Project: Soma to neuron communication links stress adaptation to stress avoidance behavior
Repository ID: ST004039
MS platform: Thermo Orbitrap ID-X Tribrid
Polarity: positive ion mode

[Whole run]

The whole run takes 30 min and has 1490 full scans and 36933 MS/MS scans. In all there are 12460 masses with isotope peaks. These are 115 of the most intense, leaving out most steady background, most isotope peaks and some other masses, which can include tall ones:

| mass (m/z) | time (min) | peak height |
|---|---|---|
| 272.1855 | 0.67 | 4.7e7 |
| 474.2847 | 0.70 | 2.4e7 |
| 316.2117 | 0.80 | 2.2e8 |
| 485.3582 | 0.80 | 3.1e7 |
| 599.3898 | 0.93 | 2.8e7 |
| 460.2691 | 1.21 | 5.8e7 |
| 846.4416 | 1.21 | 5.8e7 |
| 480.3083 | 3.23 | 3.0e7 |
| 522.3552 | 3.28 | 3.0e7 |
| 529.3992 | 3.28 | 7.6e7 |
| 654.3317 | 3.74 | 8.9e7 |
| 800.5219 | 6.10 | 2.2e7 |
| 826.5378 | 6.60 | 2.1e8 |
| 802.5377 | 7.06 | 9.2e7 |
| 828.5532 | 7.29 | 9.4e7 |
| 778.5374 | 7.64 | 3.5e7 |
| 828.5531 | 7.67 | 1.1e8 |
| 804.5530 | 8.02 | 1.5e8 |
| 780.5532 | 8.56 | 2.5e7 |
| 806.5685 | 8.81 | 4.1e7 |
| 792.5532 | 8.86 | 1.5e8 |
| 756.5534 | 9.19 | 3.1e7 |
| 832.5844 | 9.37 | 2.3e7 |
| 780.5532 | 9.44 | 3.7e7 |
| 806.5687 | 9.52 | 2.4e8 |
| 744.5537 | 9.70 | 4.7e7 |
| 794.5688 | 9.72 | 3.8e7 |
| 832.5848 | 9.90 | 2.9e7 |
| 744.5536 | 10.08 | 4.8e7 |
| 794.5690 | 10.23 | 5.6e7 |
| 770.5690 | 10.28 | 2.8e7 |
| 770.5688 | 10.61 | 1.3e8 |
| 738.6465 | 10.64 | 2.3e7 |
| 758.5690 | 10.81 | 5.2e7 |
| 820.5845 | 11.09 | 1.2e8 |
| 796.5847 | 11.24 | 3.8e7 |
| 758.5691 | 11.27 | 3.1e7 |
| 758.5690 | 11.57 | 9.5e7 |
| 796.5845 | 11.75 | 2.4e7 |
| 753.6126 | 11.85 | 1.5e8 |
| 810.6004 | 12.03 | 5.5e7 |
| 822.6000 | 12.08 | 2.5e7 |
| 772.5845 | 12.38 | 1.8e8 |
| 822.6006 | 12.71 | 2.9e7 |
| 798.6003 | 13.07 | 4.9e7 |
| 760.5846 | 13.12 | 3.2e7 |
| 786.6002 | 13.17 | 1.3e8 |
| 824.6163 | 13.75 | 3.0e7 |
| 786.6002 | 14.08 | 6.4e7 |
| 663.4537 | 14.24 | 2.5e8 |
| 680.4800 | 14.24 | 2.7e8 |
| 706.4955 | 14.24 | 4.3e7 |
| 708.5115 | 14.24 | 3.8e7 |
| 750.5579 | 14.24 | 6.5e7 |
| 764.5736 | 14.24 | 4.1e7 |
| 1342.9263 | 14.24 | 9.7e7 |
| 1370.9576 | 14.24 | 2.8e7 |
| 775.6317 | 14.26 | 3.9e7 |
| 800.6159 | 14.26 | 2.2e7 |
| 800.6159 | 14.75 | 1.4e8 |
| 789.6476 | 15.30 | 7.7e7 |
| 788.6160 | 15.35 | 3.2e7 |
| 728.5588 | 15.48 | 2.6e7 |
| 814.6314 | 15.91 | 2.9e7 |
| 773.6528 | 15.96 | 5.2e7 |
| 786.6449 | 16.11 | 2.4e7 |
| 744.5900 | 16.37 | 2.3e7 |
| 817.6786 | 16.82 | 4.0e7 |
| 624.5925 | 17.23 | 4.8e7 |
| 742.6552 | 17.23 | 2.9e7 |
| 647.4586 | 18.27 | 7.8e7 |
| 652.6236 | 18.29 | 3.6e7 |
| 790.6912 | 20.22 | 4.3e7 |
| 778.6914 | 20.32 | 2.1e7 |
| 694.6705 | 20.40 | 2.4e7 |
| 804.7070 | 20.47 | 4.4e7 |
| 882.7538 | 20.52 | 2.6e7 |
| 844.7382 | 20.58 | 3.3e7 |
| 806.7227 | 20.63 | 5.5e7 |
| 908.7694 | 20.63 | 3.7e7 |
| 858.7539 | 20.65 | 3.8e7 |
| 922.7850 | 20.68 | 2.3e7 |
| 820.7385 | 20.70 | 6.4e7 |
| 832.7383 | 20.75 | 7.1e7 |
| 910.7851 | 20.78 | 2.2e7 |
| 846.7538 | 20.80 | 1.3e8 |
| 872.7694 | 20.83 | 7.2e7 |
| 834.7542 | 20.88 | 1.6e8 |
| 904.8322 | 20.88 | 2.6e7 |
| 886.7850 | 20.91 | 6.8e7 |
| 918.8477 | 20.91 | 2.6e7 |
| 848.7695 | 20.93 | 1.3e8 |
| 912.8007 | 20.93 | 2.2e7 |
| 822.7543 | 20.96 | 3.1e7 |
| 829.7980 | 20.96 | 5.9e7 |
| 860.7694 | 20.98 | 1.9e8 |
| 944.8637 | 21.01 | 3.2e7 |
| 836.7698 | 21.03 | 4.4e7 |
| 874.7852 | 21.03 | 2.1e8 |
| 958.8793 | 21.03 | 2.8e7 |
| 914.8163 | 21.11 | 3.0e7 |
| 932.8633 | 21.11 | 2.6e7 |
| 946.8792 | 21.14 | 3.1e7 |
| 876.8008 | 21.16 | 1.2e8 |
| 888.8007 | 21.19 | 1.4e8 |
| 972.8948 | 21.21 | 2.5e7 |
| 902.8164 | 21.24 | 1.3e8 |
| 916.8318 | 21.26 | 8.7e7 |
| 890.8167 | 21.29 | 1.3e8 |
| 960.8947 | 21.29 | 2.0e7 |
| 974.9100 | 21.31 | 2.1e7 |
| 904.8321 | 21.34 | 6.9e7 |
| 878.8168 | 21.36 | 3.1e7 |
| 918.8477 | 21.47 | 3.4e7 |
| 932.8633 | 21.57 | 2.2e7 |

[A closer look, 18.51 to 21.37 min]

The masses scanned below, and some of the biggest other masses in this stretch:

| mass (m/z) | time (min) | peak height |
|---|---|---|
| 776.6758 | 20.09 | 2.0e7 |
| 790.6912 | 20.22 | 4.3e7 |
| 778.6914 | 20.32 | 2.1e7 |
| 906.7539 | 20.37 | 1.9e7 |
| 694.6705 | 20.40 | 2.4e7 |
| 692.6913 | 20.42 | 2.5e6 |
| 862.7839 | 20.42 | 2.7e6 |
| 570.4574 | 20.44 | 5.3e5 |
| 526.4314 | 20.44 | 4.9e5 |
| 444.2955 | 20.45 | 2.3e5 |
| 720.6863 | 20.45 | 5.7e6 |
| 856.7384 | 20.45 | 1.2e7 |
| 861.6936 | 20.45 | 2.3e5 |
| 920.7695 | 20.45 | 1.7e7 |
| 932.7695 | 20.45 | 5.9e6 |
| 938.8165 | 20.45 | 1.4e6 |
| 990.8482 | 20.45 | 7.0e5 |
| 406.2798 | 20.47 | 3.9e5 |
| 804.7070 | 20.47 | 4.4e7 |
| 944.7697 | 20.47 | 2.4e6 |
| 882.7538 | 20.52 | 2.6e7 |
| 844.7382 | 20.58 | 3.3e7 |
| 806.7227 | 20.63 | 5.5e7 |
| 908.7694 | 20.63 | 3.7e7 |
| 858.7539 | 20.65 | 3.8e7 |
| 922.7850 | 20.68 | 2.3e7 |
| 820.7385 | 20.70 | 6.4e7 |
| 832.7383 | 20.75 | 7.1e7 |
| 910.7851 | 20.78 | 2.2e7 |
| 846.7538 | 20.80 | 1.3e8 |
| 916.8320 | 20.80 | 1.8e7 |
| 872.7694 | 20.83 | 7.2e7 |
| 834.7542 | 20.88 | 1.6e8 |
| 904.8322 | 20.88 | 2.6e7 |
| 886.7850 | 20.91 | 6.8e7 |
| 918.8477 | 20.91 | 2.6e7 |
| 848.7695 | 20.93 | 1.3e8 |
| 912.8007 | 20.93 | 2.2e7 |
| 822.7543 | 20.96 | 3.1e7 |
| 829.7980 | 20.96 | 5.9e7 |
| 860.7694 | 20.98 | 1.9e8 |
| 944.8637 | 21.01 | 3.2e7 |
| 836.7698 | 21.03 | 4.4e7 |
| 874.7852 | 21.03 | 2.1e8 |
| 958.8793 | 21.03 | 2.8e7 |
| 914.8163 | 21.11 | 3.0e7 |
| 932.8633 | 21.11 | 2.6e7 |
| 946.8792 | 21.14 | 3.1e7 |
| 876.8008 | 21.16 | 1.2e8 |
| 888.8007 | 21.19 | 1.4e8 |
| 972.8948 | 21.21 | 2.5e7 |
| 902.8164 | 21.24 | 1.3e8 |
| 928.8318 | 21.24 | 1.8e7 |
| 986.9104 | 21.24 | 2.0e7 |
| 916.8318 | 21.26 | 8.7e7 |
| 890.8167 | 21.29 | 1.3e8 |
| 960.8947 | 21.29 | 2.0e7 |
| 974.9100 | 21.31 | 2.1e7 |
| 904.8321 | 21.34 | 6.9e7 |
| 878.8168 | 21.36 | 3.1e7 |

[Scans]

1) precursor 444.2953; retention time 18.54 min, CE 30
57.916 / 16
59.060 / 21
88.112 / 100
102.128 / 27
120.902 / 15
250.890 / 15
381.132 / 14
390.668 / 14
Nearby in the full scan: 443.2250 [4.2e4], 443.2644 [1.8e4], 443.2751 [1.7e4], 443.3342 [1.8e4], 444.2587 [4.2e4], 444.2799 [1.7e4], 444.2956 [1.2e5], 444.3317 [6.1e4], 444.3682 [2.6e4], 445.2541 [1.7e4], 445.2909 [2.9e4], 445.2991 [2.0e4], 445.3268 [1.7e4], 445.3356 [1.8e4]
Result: Fragments with one fitting formula: 102.128 C6H16N+, 88.112 C5H14N+, 59.060 C2H7N2+. The spectrum may be mixed.

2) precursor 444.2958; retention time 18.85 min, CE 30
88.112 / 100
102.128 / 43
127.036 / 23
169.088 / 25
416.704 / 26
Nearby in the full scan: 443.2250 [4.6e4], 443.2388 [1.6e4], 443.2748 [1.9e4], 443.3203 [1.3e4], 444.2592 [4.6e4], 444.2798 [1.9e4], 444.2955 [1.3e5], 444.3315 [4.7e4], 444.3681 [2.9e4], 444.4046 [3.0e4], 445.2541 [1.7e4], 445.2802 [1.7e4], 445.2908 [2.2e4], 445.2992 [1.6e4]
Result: Fragments with one fitting formula: 102.128 C6H16N+, 88.112 C5H14N+. The spectrum may be mixed.

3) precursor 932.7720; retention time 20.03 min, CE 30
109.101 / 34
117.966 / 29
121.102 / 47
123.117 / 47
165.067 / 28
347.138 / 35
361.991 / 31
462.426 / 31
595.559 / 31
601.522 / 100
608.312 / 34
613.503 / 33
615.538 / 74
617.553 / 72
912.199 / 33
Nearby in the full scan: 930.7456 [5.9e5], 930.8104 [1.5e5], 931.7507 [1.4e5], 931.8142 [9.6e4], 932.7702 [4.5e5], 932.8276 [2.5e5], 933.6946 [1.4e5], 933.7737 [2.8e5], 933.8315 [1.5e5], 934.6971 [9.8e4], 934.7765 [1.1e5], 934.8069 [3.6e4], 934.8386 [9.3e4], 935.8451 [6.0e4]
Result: Best ion formula, uncertain: C60H102NO6+. This scan alone may not settle the call.
Fragment ions: 109.101: C8H13+; 121.102: C9H13+; 123.117: C9H15+; 601.522: C42H67NO+•; 615.538: C43H69NO+•; 617.553: C43H71NO+•

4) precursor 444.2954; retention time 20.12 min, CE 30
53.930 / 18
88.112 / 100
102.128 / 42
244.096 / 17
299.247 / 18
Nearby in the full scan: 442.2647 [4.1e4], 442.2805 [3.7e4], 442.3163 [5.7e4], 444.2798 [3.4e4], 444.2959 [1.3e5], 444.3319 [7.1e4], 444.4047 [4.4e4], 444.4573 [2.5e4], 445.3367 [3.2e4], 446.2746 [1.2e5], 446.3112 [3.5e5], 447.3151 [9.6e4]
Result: Ranked ion formulas (unconfirmed): C23H42NO7+, score 0.51. Fragments with one fitting formula: 102.128 C6H16N+, 88.112 C5H14N+. The spectrum may be mixed.

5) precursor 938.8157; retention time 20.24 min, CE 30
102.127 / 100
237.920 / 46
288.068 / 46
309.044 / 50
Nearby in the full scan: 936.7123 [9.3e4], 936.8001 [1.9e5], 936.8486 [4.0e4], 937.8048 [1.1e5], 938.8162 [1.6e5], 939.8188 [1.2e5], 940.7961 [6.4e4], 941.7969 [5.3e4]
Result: Best ion formula, uncertain: C60H108NO6+. This scan alone may not settle the call.

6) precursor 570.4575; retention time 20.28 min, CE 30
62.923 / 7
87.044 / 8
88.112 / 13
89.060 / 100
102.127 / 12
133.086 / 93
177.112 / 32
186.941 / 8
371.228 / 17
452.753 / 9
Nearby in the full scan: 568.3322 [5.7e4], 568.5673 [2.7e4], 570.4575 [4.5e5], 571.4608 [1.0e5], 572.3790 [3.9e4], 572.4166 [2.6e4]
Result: Ion C29H64NO9+, likely [M+NH4]+ of C29H60O9; structure open.
Ranked candidates for C29H60O9 [M+NH4]+: CCCCCCCCCCCC(C)OCCOCCOCCOCCOCCOCCOCCOCCO (26%); CCCCCCCCCCCCCOCCOCCOCCOCCOCCOCCOCCOCCO (14%); CCCCCCCCCCC(CC)OCCOCCOCCOCCOCCOCCOCCOCCO (in silico) (4%); CCCCCCC(CCCCCC)OCCOCCOCCOCCOCCOCCOCCOCCO (in silico) (3%); not listed (53%)
Fragment ions: 87.044: C4H7O2+; 89.060: C4H9O2+; 133.086: C6H13O3+; 177.112: C8H17O4+; 371.228: C16H35O9+

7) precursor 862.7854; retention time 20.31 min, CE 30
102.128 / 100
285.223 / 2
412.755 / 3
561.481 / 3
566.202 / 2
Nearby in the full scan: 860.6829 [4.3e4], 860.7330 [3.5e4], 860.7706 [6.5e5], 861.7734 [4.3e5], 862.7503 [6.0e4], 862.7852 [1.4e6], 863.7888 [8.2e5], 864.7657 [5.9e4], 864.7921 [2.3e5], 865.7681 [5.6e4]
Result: Ion formula C54H104NO6+; adduct and structure open.

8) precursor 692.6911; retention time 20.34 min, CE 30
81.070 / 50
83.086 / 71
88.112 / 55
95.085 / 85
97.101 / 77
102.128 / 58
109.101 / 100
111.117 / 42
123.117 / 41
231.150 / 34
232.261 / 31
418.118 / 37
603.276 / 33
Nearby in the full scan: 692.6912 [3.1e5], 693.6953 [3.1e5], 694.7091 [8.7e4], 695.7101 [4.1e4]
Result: Best ion formula, uncertain: C45H90NO3+.
Fragment ions: 81.070: C6H9+; 83.086: C6H11+; 95.085: C7H11+; 97.101: C7H13+; 109.101: C8H13+; 111.117: C8H15+; 123.117: C9H15+

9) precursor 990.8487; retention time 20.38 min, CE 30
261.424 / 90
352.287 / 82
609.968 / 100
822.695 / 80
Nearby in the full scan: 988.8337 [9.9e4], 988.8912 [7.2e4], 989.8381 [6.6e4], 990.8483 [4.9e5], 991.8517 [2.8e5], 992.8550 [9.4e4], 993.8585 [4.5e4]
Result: Best ion formula, uncertain: C64H112NO6+. This scan alone may not settle the call. Some main peaks are unassigned, so the spectrum may be mixed.

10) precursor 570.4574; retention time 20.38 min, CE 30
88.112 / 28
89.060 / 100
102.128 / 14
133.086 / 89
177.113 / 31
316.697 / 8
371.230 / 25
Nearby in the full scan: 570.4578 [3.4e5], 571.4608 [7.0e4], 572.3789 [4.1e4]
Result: Ion formula C29H64NO9+; adduct and structure open. Likely class: Organooxygen compounds.
Fragment ions: 89.060: C4H9O2+; 133.086: C6H13O3+; 177.113: C8H17O4+

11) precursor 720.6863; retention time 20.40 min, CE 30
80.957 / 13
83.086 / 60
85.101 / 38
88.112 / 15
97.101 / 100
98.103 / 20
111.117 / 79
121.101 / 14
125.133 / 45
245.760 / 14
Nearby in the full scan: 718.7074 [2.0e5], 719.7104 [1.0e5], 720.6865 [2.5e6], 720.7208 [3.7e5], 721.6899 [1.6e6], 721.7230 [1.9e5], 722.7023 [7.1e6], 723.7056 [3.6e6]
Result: Ion formula C46H90NO4+; adduct and structure open.
Fragment ions: 83.086: C6H11+; 85.101: C6H13+; 97.101: C7H13+; 111.117: C8H15+; 121.101: C9H13+; 125.133: C9H17+

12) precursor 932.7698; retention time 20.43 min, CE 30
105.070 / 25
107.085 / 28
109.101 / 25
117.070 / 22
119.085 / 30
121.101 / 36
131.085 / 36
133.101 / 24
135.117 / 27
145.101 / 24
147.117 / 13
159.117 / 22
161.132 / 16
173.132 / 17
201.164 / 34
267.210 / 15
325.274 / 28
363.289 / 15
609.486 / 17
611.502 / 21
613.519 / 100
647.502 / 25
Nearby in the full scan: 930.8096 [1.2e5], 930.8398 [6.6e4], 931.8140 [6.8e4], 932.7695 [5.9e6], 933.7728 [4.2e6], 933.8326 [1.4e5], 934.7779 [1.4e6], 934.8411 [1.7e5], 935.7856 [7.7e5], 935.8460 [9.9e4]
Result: Level 3: TG 57:9 | C60H98O6 | [M+NH4]+.
Fragment ions: 105.070: C8H9+; 107.085: C8H11+; 109.101: C8H13+; 117.070: C9H9+; 119.085: C9H11+; 121.101: C9H13+; 131.085: C10H11+; 133.101: C10H13+; 135.117: C10H15+; 145.101: C11H13+; 147.117: C11H15+; 159.117: C12H15+; 161.132: C12H17+; 173.132: C13H17+; 201.164: C15H21+; 267.210: C20H27+; 325.274: C20H37O3+; 363.289: C23H39O3+; 609.486: C40H65O4+; 611.502: C40H67O4+; 613.519: C40H69O4+; 647.502: C43H67O4+

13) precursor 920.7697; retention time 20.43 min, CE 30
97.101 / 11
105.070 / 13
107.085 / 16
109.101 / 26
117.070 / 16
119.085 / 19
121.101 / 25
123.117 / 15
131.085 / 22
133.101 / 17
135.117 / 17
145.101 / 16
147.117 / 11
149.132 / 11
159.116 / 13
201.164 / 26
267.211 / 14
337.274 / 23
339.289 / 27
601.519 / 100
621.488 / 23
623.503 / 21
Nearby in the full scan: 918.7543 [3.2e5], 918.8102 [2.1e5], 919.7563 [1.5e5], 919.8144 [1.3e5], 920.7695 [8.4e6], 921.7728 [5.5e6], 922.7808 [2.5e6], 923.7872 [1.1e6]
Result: [M+NH4]+ of TG 56:8, C59H98O6 (rule-based lipid annotation). Only the total of carbons and double bonds is known.
Fragment ions: 97.101: C7H13+; 105.070: C8H9+; 107.085: C8H11+; 109.101: C8H13+; 117.070: C9H9+; 119.085: C9H11+; 121.101: C9H13+; 123.117: C9H15+; 131.085: C10H11+; 133.101: C10H13+; 135.117: C10H15+; 145.101: C11H13+; 147.117: C11H15+; 149.132: C11H17+; 159.116: C12H15+; 201.164: C15H21+; 267.211: C20H27+; 337.274: C21H37O3+; 339.289: C21H39O3+; 601.519: C39H69O4+; 621.488: C41H65O4+; 623.503: C41H67O4+

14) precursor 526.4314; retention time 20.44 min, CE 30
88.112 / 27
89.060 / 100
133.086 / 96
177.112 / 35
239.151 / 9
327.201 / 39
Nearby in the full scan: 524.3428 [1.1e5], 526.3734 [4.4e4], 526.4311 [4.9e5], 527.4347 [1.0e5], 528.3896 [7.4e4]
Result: Ion formula C27H60NO8+; adduct and structure open. Likely class: Organooxygen compounds.
Fragment ions: 327.201: C14H31O8+

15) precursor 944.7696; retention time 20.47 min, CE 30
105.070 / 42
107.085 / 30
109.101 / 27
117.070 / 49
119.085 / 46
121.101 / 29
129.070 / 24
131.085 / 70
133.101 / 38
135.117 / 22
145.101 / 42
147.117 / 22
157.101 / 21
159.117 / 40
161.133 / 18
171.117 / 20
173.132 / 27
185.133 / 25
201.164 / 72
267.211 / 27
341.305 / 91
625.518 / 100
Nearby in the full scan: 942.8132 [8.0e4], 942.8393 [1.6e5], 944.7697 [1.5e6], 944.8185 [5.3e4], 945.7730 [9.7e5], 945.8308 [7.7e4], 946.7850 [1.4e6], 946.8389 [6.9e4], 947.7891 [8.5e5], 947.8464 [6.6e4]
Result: triacylglycerol; TG 58:10; C61H98O6; [M+NH4]+.
Fragment ions: 105.070: C8H9+; 107.085: C8H11+; 109.101: C8H13+; 117.070: C9H9+; 119.085: C9H11+; 121.101: C9H13+; 129.070: C10H9+; 131.085: C10H11+; 133.101: C10H13+; 135.117: C10H15+; 145.101: C11H13+; 147.117: C11H15+; 157.101: C12H13+; 159.117: C12H15+; 161.133: C12H17+; 171.117: C13H15+; 173.132: C13H17+; 185.133: C14H17+; 201.164: C15H21+; 267.211: C20H27+; 341.305: C21H41O3+; 625.518: C41H69O4+

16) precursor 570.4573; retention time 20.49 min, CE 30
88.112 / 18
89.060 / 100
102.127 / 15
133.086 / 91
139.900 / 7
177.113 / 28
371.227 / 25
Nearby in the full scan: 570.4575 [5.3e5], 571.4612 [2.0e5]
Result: Ion C29H64NO9+, likely [M+NH4]+ of C29H60O9; structure open. Likely class: Organooxygen compounds.
Ranked candidates for C29H60O9 [M+NH4]+: CCCCCCCCCCCC(C)OCCOCCOCCOCCOCCOCCOCCOCCO (26%); CCCCCCCCCCCCCOCCOCCOCCOCCOCCOCCOCCOCCO (14%); CCCCCCCCCCC(CC)OCCOCCOCCOCCOCCOCCOCCOCCO (in silico) (4%); CCCCCCC(CCCCCC)OCCOCCOCCOCCOCCOCCOCCOCCO (in silico) (3%); not listed (53%)
Fragment ions: 89.060: C4H9O2+; 133.086: C6H13O3+; 177.113: C8H17O4+; 371.227: C16H35O9+

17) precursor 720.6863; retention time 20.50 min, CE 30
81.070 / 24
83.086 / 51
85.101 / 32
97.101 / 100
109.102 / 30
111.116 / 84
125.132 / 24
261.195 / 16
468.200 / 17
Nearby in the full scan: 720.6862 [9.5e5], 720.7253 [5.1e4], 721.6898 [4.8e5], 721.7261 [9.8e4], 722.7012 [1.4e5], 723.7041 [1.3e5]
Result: Ion formula C46H90NO4+; adduct and structure open.
Fragment ions: 81.070: C6H9+; 83.086: C6H11+; 85.101: C6H13+; 97.101: C7H13+; 109.102: C8H13+; 111.116: C8H15+; 125.132: C9H17+

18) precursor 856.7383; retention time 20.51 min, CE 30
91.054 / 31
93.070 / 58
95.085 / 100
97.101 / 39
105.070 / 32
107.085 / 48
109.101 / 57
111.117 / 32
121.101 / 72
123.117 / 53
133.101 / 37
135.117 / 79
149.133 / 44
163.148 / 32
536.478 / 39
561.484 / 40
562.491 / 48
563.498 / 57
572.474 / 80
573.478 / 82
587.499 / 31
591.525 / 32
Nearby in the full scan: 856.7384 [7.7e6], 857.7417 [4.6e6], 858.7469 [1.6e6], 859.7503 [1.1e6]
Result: Ion formula C54H98NO6+; adduct and structure open. Likely class: Glycerolipids.
Fragment ions: 91.054: C7H7+; 93.070: C7H9+; 95.085: C7H11+; 97.101: C7H13+; 105.070: C8H9+; 107.085: C8H11+; 109.101: C8H13+; 111.117: C8H15+; 121.101: C9H13+; 123.117: C9H15+; 133.101: C10H13+; 135.117: C10H15+; 149.133: C11H17+; 163.148: C12H19+

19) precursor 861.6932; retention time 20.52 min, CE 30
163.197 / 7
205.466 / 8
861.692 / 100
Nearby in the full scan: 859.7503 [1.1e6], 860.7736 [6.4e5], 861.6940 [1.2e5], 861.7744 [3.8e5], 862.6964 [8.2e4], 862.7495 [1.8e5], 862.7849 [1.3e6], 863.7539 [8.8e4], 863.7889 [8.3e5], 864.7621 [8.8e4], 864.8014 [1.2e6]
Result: Ion formula C54H94NaO6+; adduct and structure open. Another ion of the same compound would help confirm this. The spectrum may be mixed.

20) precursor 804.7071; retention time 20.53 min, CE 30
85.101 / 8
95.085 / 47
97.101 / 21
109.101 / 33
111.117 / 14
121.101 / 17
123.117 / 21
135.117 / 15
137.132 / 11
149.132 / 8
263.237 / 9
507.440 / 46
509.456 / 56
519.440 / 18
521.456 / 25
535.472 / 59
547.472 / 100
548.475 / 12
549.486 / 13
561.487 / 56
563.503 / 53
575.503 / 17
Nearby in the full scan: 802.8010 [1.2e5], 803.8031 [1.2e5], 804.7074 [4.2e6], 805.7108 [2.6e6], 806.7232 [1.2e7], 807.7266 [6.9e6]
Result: [M+NH4]+ of TG 47:3, C50H90O6 (rule-based lipid annotation).
Fragment ions: 85.101: C6H13+; 95.085: C7H11+; 97.101: C7H13+; 109.101: C8H13+; 111.117: C8H15+; 121.101: C9H13+; 123.117: C9H15+; 135.117: C10H15+; 137.132: C10H17+; 149.132: C11H17+; 263.237: C18H31O+; 507.440: C32H59O4+; 509.456: C32H61O4+; 519.440: C33H59O4+; 521.456: C33H61O4+; 535.472: C34H63O4+; 547.472: C35H63O4+; 549.486: C35H65O4+; 561.487: C36H65O4+; 563.503: C36H67O4+; 575.503: C37H67O4+

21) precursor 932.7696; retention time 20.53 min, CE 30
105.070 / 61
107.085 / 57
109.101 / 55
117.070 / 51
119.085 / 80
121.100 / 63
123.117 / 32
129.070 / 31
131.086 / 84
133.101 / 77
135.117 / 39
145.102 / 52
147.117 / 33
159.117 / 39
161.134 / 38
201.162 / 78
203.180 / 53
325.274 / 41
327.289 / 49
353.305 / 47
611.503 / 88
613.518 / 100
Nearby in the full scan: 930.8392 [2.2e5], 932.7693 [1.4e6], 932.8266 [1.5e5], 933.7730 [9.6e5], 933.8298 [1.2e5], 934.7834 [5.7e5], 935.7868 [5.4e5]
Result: Ion formula C60H102NO6+; adduct and structure open.
Fragment ions: 105.070: C8H9+; 107.085: C8H11+; 109.101: C8H13+; 117.070: C9H9+; 119.085: C9H11+; 121.100: C9H13+; 123.117: C9H15+; 129.070: C10H9+; 131.086: C10H11+; 133.101: C10H13+; 135.117: C10H15+; 145.102: C11H13+; 147.117: C11H15+; 159.117: C12H15+; 201.162: C15H21+; 327.289: C20H39O3+; 353.305: C22H41O3+; 611.503: C40H67O4+; 613.518: C40H69O4+

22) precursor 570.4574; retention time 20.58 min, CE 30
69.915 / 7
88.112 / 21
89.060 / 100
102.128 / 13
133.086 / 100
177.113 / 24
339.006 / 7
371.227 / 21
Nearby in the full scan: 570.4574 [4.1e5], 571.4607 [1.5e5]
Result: Ion formula C29H64NO9+; adduct and structure open. Likely class: Organooxygen compounds.
Fragment ions: 89.060: C4H9O2+; 133.086: C6H13O3+; 177.113: C8H17O4+; 371.227: C16H35O9+

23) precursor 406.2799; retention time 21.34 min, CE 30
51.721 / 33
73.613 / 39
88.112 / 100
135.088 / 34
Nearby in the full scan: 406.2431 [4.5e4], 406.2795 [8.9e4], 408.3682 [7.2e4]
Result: Best ion formula, uncertain: C20H40NO7+. Another ion of the same compound would help confirm this.
Fragment ions: 88.112: C5H14N+

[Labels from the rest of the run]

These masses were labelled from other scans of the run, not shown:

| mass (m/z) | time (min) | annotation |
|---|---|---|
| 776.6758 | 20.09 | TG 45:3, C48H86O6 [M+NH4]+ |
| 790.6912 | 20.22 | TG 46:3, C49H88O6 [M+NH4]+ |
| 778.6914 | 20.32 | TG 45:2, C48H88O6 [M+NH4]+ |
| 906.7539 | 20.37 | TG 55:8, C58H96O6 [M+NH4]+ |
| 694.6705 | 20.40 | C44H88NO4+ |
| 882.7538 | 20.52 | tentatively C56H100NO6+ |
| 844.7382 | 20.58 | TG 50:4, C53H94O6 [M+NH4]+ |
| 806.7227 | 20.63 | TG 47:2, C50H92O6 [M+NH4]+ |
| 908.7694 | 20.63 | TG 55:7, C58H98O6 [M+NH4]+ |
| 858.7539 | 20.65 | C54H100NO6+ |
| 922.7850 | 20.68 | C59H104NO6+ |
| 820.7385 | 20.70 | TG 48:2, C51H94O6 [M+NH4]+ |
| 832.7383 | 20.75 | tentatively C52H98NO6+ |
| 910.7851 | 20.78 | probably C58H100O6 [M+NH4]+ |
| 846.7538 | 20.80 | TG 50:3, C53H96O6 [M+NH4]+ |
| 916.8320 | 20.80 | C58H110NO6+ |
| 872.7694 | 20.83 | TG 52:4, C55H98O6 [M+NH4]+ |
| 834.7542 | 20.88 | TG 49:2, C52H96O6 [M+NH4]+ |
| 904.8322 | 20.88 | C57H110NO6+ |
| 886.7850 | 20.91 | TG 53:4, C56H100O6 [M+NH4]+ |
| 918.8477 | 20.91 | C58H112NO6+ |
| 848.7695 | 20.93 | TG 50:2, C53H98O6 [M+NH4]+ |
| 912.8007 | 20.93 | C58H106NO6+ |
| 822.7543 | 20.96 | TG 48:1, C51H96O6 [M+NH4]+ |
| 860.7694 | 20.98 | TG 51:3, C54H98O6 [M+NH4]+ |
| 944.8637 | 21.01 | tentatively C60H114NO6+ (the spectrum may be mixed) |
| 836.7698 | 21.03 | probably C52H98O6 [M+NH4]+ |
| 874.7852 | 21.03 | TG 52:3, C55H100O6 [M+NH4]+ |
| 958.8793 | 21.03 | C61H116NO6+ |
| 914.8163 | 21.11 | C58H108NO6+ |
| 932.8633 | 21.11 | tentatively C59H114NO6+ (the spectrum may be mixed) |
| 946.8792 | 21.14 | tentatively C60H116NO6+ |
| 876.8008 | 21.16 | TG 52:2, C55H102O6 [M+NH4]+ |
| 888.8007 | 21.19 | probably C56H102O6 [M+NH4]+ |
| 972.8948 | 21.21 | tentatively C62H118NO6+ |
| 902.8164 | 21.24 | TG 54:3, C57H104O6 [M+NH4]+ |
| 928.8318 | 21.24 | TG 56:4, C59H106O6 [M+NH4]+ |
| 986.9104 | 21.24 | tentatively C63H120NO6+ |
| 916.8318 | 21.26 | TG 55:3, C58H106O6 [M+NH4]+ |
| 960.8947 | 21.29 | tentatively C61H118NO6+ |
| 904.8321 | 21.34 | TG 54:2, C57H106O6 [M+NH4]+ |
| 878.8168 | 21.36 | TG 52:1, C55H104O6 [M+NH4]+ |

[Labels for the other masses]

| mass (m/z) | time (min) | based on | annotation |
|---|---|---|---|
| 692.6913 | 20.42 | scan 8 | tentatively C45H90NO3+ |
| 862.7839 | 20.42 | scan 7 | C54H104NO6+ |
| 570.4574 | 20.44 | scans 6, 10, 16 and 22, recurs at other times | probably C29H60O9 [M+NH4]+ (perhaps background, or a peak's tail) |
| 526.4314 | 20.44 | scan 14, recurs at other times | C27H60NO8+ (perhaps background, or a peak's tail) |
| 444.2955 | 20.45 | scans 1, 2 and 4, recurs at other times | unlabelled (perhaps background, or a peak's tail) |
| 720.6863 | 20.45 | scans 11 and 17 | C46H90NO4+ |
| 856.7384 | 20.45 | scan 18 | C54H98NO6+ |
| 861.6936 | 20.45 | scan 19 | probably C54H94NaO6+ (the spectrum may be mixed) |
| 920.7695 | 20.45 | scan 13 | TG 56:8, C59H98O6 [M+NH4]+ |
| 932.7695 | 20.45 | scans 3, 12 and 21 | TG 57:9, C60H98O6 [M+NH4]+ |
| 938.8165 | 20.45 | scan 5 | tentatively C60H108NO6+ |
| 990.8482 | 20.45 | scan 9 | tentatively C64H112NO6+ (the spectrum may be mixed) |
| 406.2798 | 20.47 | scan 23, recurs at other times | tentatively C20H40NO7+ (perhaps background, or a peak's tail) |
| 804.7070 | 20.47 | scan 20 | TG 47:3, C50H90O6 [M+NH4]+ |
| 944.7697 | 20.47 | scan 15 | TG 58:10, C61H98O6 [M+NH4]+ |
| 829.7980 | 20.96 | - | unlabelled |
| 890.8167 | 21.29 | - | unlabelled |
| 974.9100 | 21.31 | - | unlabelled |